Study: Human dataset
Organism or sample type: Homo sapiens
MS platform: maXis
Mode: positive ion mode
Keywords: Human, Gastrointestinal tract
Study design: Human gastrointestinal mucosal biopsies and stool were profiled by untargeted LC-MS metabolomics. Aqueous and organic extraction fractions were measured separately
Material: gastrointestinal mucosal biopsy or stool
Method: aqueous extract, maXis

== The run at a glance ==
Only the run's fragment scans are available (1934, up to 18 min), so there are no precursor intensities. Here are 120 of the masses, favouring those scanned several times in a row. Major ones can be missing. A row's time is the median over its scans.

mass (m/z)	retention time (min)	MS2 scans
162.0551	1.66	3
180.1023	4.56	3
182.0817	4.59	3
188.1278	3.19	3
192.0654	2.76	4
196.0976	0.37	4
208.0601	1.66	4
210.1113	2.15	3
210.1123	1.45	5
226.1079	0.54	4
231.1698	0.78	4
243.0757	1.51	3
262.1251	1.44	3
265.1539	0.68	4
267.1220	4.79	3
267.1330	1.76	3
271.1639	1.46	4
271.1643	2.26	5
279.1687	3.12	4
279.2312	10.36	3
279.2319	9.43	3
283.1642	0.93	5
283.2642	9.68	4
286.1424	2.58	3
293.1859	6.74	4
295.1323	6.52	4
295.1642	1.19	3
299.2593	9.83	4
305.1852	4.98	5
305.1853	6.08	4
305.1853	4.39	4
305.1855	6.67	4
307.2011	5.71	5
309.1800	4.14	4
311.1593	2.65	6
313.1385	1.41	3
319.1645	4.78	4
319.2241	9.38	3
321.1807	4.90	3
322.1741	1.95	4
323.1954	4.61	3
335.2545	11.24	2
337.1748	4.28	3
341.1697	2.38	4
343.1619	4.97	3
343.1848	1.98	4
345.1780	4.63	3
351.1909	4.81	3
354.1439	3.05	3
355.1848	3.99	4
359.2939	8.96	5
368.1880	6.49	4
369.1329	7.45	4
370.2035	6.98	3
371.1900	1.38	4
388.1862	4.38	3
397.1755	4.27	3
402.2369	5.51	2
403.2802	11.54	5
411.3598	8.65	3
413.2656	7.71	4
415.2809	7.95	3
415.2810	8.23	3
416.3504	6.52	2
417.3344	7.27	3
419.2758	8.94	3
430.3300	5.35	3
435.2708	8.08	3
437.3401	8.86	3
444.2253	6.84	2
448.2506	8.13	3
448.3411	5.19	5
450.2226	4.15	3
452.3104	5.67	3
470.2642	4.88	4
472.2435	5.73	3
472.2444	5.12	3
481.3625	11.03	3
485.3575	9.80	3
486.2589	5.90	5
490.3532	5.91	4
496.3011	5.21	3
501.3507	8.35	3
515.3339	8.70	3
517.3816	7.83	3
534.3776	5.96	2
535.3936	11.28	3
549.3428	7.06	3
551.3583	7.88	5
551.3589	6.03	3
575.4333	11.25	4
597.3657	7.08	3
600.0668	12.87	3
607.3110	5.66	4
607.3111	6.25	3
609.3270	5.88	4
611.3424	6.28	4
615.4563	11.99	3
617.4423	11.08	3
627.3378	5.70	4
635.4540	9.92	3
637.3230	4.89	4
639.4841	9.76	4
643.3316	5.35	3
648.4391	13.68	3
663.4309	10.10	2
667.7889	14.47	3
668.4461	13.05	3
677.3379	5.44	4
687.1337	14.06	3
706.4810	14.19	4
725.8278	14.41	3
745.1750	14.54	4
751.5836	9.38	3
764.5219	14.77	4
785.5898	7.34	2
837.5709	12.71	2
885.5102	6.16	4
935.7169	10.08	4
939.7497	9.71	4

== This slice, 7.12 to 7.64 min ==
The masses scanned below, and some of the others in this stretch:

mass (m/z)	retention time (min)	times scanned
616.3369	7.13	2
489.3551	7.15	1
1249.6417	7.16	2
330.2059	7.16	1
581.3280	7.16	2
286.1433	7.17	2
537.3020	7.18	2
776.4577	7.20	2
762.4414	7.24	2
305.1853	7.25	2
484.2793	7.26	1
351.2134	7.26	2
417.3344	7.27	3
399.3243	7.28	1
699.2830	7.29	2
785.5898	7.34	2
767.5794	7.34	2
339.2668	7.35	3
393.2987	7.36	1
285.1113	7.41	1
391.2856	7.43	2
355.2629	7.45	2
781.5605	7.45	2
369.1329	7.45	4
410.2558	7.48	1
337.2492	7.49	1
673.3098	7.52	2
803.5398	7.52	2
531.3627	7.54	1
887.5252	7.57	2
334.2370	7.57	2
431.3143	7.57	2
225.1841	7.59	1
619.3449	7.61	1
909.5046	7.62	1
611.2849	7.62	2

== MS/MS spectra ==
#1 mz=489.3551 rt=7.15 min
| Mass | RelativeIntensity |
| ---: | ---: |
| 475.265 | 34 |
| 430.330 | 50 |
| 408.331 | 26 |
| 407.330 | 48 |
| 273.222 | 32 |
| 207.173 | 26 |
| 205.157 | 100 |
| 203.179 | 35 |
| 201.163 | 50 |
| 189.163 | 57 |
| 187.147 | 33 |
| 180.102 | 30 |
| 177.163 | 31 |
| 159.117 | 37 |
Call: Fragments with one fitting formula: 159.117 C12H15+.

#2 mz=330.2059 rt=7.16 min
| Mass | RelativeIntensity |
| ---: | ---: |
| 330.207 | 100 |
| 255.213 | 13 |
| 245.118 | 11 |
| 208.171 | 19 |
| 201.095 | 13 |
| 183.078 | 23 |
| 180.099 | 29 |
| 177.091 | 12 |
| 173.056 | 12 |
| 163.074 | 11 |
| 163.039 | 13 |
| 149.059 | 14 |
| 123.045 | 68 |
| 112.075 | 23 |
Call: Ion C20H28NO3+, likely [M+H]+ of C20H27NO3; structure open.

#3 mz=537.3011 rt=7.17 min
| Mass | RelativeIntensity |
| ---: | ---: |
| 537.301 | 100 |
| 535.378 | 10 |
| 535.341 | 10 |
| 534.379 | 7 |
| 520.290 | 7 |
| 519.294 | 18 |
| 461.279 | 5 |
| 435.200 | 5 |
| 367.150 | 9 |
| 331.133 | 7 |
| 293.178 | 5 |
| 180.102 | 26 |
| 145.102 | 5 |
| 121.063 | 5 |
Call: Mass differences fit H2O to 519.294. Fragments with one fitting formula: 145.102 C11H13+.

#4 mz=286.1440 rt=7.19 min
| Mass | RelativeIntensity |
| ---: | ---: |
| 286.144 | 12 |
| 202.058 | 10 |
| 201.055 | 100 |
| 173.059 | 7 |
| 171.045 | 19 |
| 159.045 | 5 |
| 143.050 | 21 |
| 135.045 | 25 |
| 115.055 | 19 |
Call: Piperine, C17H19NO3, [M+H]+, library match (level 2). SMILES O=C(C=CC=Cc1ccc2c(c1)OCO2)N1CCCCC1. Compound class: Alkaloids and derivatives.
Peak assignments: 286.144 = C17H20NO3+ precursor; 201.055 = C12H9O3+ (*C(=O)C=CC=Cc1ccc2c(c1)OCO2); 173.059 = C11H9O2+ (*C=CC=Cc1ccc2c(c1)OCO2); 171.045 = C11H7O2+; 159.045 = C10H7O2+; 143.050 = C10H7O+; 135.045 = C8H7O2+; 115.055 = C9H7+

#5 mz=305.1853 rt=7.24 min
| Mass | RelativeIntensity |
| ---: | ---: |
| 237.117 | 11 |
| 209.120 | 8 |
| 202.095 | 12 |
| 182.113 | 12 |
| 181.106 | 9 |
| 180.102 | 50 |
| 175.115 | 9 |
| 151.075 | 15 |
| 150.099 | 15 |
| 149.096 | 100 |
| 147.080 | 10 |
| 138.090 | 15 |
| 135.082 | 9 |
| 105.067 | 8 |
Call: Ion formula probably C17H25N2O3+.
Peak assignments: 180.102 = C10H14NO2+; 151.075 = C9H11O2+; 149.096 = C10H13O+; 147.080 = C10H11O+; 138.090 = C8H12NO+; 105.067 = C3H9N2O2+

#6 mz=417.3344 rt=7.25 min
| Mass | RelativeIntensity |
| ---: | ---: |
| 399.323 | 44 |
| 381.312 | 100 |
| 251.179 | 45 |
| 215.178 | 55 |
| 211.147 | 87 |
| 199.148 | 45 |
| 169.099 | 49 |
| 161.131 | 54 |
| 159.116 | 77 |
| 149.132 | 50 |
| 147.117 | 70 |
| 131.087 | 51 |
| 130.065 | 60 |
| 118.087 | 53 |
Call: [M+H-2H2O]+ of C27H48O5; probably 5beta-cholestane-3alpha,7alpha,12alpha,24,26-pentol, CC(CO)C(O)CCC(C)C1CCC2C3C(O)CC4CC(O)CCC4(C)C3CC(O)C12C or a near isomer. Likely class: Steroids and steroid derivatives.
Peak assignments: 399.323 = C27H43O2+; 381.312 = C27H41O+; 215.178 = C16H23+; 211.147 = C16H19+; 199.148 = C15H19+; 161.131 = C12H17+; 159.116 = C12H15+; 149.132 = C11H17+; 147.117 = C11H15+; 131.087 = C10H11+

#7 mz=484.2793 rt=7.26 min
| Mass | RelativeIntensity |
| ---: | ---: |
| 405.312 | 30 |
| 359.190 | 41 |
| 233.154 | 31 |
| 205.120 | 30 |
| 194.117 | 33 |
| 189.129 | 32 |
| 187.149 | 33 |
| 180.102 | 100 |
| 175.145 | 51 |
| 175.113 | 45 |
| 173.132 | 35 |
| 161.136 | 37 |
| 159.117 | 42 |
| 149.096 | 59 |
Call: Fragments with one fitting formula: 159.117 C12H15+. Formula candidates: C27H38N3O5+ 0.14.

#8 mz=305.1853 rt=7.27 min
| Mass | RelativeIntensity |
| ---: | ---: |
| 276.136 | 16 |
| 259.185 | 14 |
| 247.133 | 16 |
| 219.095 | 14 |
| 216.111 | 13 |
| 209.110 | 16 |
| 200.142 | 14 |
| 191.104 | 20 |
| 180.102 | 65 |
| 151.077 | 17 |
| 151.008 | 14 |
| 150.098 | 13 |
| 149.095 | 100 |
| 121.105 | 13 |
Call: Ion C17H25N2O3+, likely [M+H]+ of C17H24N2O3; structure open.
Peak assignments: 247.133 = C15H19O3+; 200.142 = C14H18N+; 180.102 = C10H14NO2+; 149.095 = C10H13O+

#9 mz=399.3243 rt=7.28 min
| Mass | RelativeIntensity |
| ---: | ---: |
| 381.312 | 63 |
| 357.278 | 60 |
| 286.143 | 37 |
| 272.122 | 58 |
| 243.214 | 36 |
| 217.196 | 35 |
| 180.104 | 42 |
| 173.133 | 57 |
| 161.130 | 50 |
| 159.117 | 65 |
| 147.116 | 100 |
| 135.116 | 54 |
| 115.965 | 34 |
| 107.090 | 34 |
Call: Composition C27H43O2+; not identified further.

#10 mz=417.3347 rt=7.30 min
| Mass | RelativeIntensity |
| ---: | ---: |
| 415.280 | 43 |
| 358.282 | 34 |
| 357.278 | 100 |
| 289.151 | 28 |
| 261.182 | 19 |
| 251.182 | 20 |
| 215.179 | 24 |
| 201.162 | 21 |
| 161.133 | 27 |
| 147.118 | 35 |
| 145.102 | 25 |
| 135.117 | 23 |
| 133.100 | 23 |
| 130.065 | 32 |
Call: Composition C27H45O3+; not identified further. Likely class: Steroids and steroid derivatives.
Peak assignments: 357.278 = C24H37O2+; 215.179 = C16H23+; 161.133 = C12H17+; 147.118 = C11H15+; 145.102 = C11H13+; 135.117 = C10H15+; 133.100 = C10H13+
Chance of each structure for C27H44O3 [M+H]+: Calcitriol, C=C1C(=CC=C2CCCC3(C)C2CCC3C(C)CCCC(C)(C)O)CC(O)CC1O 0.33; Secalciferol, C=C1CCC(O)CC1=CC=C1CCCC2(C)C1CCC2C(C)CCC(O)C(C)(C)O 0.14; 20S,23-dihydroxycholecalciferol, C=C1CCC(O)CC1=CC=C1CCCC2(C)C1CCC2C(C)(O)CC(O)CC(C)C 0.10; Tacalcitol, C=C1C(=CC=C2CCCC3(C)C2CCC3C(C)CCC(O)C(C)C)CC(O)CC1O 0.06; not listed 0.37

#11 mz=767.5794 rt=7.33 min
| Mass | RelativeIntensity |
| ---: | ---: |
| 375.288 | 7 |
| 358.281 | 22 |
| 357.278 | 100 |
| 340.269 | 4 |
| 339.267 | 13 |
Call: Ion C48H79O7+, likely [M+H]+ of C48H78O7; structure open. Likely class: Steroids and steroid derivatives.
Peak assignments: 375.288 = C24H39O3+; 357.278 = C24H37O2+; 339.267 = C24H35O+
Chance of each structure for C48H78O7 [M+H]+: CC(CCC(=O)OC1CCC2(C)C(C1)CC(O)C1C2CCC2(C)C(C(C)CCC(=O)O)CCC12)C1CCC2C3C(O)CC4CC(O)CCC4(C)C3CCC12C 0.12; CC(CCC(=O)OC1CCC2(C)C(CCC3C2CC(O)C2(C)C(C(C)CCC(=O)O)CCC32)C1)C1CCC2C3CCC4CC(O)CCC4(C)C3CC(O)C12C 0.08; CC(CCC(=O)O)C1CCC2C3C(O)CC4CC(OC(=O)CCC(C)C5CCC6C7CCC8CC(O)CCC8(C)C7CC(O)C56C)CCC4(C)C3CCC12C 0.03; CC(CCC(=O)OC1CCC2(C)C(C1)CC(O)C1C2CCC2(C)C(C(C)CCC(=O)O)CCC12)C1CCC2C3CC(O)C4CC(O)CCC4(C)C3CCC12C 0.03; CC(CCC(=O)OC1CC2CC(O)CCC2(C)C2CCC3(C)C(C(C)CCC(=O)O)CCC3C12)C1CCC2C3C(O)CC4CC(O)CCC4(C)C3CCC12C 0.03; not listed 0.71

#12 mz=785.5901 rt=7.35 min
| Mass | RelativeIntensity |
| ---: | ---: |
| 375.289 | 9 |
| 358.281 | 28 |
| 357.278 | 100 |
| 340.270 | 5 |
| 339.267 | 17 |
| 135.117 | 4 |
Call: Composition C48H81O8+; not identified further.
Peak assignments: 375.289 = C24H39O3+; 357.278 = C24H37O2+; 339.267 = C24H35O+; 135.117 = C10H15+

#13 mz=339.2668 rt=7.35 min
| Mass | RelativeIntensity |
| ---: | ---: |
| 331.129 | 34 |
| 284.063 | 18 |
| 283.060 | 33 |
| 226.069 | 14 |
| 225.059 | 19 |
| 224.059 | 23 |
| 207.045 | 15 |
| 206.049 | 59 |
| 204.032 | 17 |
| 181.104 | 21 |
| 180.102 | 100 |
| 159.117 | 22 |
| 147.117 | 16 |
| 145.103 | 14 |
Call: Fragments with one fitting formula: 159.117 C12H15+, 147.117 C11H15+.

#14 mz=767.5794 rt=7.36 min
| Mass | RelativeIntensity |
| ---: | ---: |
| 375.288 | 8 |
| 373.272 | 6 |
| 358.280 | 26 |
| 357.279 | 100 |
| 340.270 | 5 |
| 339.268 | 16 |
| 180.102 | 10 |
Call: Ion C48H79O7+, likely [M+H]+ of C48H78O7; structure open.
Peak assignments: 375.288 = C24H39O3+; 373.272 = C24H37O3+; 357.279 = C24H37O2+; 339.268 = C24H35O+
Chance of each structure for C48H78O7 [M+H]+: CC(CCC(=O)OC1CCC2(C)C(C1)CC(O)C1C2CCC2(C)C(C(C)CCC(=O)O)CCC12)C1CCC2C3C(O)CC4CC(O)CCC4(C)C3CCC12C 0.12; CC(CCC(=O)OC1CCC2(C)C(CCC3C2CC(O)C2(C)C(C(C)CCC(=O)O)CCC32)C1)C1CCC2C3CCC4CC(O)CCC4(C)C3CC(O)C12C 0.08; CC(CCC(=O)O)C1CCC2C3C(O)CC4CC(OC(=O)CCC(C)C5CCC6C7CCC8CC(O)CCC8(C)C7CC(O)C56C)CCC4(C)C3CCC12C 0.03; CC(CCC(=O)OC1CCC2(C)C(C1)CC(O)C1C2CCC2(C)C(C(C)CCC(=O)O)CCC12)C1CCC2C3CC(O)C4CC(O)CCC4(C)C3CCC12C 0.03; CC(CCC(=O)OC1CC2CC(O)CCC2(C)C2CCC3(C)C(C(C)CCC(=O)O)CCC3C12)C1CCC2C3C(O)CC4CC(O)CCC4(C)C3CCC12C 0.03; not listed 0.71

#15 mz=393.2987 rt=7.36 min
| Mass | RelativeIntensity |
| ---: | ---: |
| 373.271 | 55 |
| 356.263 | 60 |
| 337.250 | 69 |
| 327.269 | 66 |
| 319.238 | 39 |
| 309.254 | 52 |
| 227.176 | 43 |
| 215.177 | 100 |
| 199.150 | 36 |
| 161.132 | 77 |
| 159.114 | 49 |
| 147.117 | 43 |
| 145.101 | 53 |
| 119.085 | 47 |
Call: Composition C24H41O4+; not identified further. Much of the strong signal is not assigned to this ion.

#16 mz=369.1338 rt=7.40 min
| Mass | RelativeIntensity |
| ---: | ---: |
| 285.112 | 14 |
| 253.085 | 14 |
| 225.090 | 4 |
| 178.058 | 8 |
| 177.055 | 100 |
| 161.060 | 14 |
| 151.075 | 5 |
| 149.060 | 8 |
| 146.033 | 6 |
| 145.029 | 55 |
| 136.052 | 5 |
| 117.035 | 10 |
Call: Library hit: curcumin; C21H20O6; [M+H]+; c1(C=CC(=O)CC(=O)C=Cc2ccc(O)c(OC)c2)ccc(O)c(OC)c1. The spectrum does not separate it from COc1cc(C=CC(=O)C=C(O)C=Cc2ccc(O)c(OC)c2)ccc1O.
Peak assignments: 285.112 = C17H17O4+; 253.085 = C16H13O3+; 225.090 = C15H13O2+; 177.055 = C10H9O3+; 161.060 = C10H9O2+; 151.075 = C9H11O2+; 149.060 = C9H9O2+; 145.029 = C9H5O2+; 117.035 = C8H5O+

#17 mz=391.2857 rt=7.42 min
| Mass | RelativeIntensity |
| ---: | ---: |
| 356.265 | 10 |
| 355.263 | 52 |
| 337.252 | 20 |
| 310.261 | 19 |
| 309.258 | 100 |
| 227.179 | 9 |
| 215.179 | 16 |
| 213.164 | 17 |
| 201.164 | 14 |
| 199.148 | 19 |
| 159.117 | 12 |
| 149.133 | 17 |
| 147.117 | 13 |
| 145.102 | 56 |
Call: [M+H]+ of 12-Ketolithocholic acid (C24H38O4); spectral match. CC(CCC(=O)O)C1CCC2C3CCC4CC(O)CCC4(C)C3CC(=O)C12C. (Steroids and steroid derivatives).
Peak assignments: 355.263 = C24H35O2+; 337.252 = C24H33O+; 309.258 = C23H33+; 227.179 = C17H23+; 215.179 = C16H23+; 213.164 = C16H21+; 201.164 = C15H21+; 199.148 = C15H19+; 159.117 = C12H15+; 149.133 = C11H17+; 147.117 = C11H15+; 145.102 = C11H13+

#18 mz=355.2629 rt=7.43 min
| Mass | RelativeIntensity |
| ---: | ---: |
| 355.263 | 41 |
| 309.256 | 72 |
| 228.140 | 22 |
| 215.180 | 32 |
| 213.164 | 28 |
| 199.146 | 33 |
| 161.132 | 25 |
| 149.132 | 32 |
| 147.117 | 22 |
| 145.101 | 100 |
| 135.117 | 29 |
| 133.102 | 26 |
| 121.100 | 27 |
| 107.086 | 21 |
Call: Comes out with scan 17, and together they fit one molecule, C24H38O4, as [M+H]+ there and [M+H-2H2O]+ here. So this ion is probably C24H35O2+.
Peak assignments: 355.263 = C24H35O2+ precursor; 309.256 = C23H33+; 215.180 = C16H23+; 213.164 = C16H21+; 161.132 = C12H17+; 149.132 = C11H17+; 147.117 = C11H15+; 145.101 = C11H13+; 135.117 = C10H15+; 133.102 = C10H13+; 107.086 = C8H11+

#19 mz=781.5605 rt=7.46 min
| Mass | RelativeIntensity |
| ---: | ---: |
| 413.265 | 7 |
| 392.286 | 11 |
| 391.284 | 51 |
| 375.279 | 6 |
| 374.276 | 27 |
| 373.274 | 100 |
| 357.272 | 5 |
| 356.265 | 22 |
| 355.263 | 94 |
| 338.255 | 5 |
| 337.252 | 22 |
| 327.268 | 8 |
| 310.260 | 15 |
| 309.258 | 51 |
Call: Comes out with scan 17, and together they fit one molecule, C24H38O4, as [M+H]+ there and [2M+H]+ here. So this ion is probably C48H77O8+.
Peak assignments: 391.284 = C24H39O4+; 373.274 = C24H37O3+; 355.263 = C24H35O2+; 337.252 = C24H33O+; 327.268 = C23H35O+; 309.258 = C23H33+

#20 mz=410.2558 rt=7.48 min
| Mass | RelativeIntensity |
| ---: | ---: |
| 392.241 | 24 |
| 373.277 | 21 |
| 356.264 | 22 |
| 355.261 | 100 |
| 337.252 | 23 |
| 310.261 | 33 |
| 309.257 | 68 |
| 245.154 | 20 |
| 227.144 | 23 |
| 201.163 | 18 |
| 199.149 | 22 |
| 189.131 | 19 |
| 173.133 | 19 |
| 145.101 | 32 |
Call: Fragments with one fitting formula: 173.133 C13H17+, 145.101 C11H13+.

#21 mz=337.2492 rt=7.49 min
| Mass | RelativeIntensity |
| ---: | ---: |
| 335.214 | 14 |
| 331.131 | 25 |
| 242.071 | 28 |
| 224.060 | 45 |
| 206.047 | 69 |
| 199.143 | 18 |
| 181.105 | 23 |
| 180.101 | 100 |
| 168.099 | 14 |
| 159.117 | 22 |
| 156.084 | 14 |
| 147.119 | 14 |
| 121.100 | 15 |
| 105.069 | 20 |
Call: Fragments with one fitting formula: 159.117 C12H15+.

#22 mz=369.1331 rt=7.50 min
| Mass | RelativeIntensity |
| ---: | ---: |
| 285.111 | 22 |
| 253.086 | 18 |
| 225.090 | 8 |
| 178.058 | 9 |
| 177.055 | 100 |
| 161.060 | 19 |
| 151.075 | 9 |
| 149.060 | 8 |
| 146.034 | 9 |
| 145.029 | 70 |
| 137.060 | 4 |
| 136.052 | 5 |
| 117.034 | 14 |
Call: Level 2: curcumin | C21H20O6 | [M+H]+ | COc1cc(C=CC(=O)CC(=O)C=Cc2ccc(O)c(OC)c2)ccc1O Could also be COc1cc(C=CC(=O)C=C(O)C=Cc2ccc(O)c(OC)c2)ccc1O.
Peak assignments: 285.111 = C17H17O4+; 253.086 = C16H13O3+; 225.090 = C15H13O2+; 177.055 = C10H9O3+; 161.060 = C10H9O2+; 151.075 = C9H11O2+; 149.060 = C9H9O2+; 145.029 = C9H5O2+; 137.060 = C8H9O2+; 117.034 = C8H5O+

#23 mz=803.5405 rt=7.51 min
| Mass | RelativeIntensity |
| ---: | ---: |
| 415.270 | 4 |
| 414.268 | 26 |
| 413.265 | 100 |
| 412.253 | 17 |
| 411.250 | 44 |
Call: Composition C48H76NaO8+; not identified further. Likely class: Steroids and steroid derivatives.
Peak assignments: 413.265 = C24H38NaO4+; 411.250 = C24H36NaO4+

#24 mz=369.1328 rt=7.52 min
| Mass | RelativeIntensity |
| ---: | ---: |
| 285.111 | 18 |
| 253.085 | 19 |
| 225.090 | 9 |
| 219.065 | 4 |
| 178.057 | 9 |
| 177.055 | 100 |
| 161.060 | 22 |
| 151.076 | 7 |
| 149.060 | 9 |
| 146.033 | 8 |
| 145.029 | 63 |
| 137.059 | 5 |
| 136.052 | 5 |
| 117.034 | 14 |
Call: Putatively curcumin (C21H20O6, [M+H]+): COc1cc(C=CC(=O)CC(=O)C=Cc2ccc(O)c(OC)c2)ccc1O Ambiguous: COc1cc(C=CC(=O)C=C(O)C=Cc2ccc(O)c(OC)c2)ccc1O fits too.
Peak assignments: 285.111 = C17H17O4+; 253.085 = C16H13O3+; 225.090 = C15H13O2+; 219.065 = C12H11O4+; 177.055 = C10H9O3+; 161.060 = C10H9O2+; 151.076 = C9H11O2+; 149.060 = C9H9O2+; 145.029 = C9H5O2+; 137.059 = C8H9O2+; 117.034 = C8H5O+

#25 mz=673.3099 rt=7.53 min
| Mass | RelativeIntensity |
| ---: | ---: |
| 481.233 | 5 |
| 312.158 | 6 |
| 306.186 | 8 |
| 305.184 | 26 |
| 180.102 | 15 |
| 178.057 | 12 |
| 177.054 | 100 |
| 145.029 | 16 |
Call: Formula candidates: C38H45N2O9+ 0.16.

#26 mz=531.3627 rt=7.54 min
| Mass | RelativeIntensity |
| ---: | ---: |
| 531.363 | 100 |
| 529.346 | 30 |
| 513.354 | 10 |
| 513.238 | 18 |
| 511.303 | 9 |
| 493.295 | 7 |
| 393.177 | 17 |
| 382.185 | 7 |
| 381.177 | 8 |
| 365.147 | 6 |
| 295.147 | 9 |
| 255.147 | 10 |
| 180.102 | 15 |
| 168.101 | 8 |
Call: Mass differences fit H2O to 513.354.

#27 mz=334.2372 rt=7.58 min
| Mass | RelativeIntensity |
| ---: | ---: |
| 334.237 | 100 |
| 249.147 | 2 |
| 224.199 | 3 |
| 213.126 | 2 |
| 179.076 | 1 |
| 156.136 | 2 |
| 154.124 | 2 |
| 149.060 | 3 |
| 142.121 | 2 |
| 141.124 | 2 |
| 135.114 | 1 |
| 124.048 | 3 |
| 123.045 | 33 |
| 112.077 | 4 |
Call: Ion C20H32NO3+, likely [M+H]+ of C20H31NO3; structure open. Likely class: Piperidines.
Peak assignments: 334.237 = C20H32NO3+ precursor; 249.147 = C15H21O3+; 154.124 = C9H16NO+; 149.060 = C9H9O2+; 123.045 = C7H7O2+; 112.077 = C6H10NO+
Chance of each structure for C20H31NO3 [M+H]+: O=C(CCCCCCCCc1ccc(O)c(O)c1)N1CCCCC1 (in silico) 0.23; not listed 0.77

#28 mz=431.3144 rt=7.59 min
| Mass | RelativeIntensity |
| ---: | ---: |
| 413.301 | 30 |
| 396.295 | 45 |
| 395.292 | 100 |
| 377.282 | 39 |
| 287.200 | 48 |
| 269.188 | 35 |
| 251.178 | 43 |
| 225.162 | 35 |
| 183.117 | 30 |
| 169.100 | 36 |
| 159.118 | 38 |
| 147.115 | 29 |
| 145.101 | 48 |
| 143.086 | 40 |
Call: Composition C27H43O4+; not identified further. Likely class: Steroids and steroid derivatives.
Peak assignments: 395.292 = C27H39O2+; 377.282 = C27H37O+; 287.200 = C19H27O2+; 269.188 = C19H25O+; 183.117 = C14H15+; 169.100 = C13H13+; 159.118 = C12H15+; 145.101 = C11H13+; 143.086 = C11H11+

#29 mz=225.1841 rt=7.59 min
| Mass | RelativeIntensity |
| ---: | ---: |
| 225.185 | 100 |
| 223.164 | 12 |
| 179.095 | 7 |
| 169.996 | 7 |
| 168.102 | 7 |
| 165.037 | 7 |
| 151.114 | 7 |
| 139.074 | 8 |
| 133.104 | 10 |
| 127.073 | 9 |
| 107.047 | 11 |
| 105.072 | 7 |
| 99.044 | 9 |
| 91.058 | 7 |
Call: Ion formula probably C14H25O2+.

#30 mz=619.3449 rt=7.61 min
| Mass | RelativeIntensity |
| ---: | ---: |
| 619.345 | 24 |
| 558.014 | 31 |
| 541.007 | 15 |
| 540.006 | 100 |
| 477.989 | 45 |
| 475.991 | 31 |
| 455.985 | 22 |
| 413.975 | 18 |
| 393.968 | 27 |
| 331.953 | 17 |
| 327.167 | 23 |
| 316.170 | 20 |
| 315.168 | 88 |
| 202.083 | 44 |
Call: Ion formula probably C33H48N4NaO6+. This spectrum alone may not be enough to confirm it. Much of the strong signal is not assigned to this ion.

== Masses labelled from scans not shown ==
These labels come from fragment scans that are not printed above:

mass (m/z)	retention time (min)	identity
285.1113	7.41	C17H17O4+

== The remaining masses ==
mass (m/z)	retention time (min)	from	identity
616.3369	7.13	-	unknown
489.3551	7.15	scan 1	unknown
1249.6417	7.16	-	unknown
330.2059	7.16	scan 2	probably C20H27NO3 [M+H]+
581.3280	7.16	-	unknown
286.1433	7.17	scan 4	putatively Piperine, C17H19NO3 [M+H]+
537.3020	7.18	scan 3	unknown
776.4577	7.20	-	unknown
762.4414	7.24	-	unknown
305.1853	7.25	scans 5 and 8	probably C17H24N2O3 [M+H]+
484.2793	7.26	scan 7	unknown
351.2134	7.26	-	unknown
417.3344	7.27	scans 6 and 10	likely 5beta-cholestane-3alpha,7alpha,12alpha,24,26-pentol or an isomer, C27H48O5 [M+H-2H2O]+
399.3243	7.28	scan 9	probably C27H43O2+
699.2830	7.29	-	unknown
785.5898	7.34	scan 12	C48H81O8+
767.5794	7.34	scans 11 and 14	probably C48H78O7 [M+H]+
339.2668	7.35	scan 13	unknown
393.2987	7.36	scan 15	probably C24H41O4+ (the spectrum may be mixed)
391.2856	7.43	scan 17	putatively 12-Ketolithocholic acid, C24H38O4 [M+H]+
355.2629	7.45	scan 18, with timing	probably [M+H-2H2O]+ of the molecule that gives 391.2856 (putatively 12-Ketolithocholic acid)
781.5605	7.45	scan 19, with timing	probably [2M+H]+ of the molecule that gives 391.2856 (putatively 12-Ketolithocholic acid)
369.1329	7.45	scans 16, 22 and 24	putatively curcumin or an isomer, C21H20O6 [M+H]+
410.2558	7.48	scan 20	unknown
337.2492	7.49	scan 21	unknown
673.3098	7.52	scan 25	unknown
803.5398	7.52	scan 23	C48H76NaO8+
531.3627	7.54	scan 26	unknown
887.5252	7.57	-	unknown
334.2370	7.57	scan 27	probably C20H31NO3 [M+H]+
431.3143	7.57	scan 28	C27H43O4+
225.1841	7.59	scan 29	tentatively C14H25O2+
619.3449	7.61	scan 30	tentatively C33H48N4NaO6+ (the spectrum may be mixed)
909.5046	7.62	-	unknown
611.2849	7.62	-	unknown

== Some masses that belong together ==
- At 7.43 min, 3 masses probably come from one molecule, putatively 12-Ketolithocholic acid (C24H38O4): 391.2856 [M+H]+, 355.2629 [M+H-2H2O]+ and 781.5605 [2M+H]+.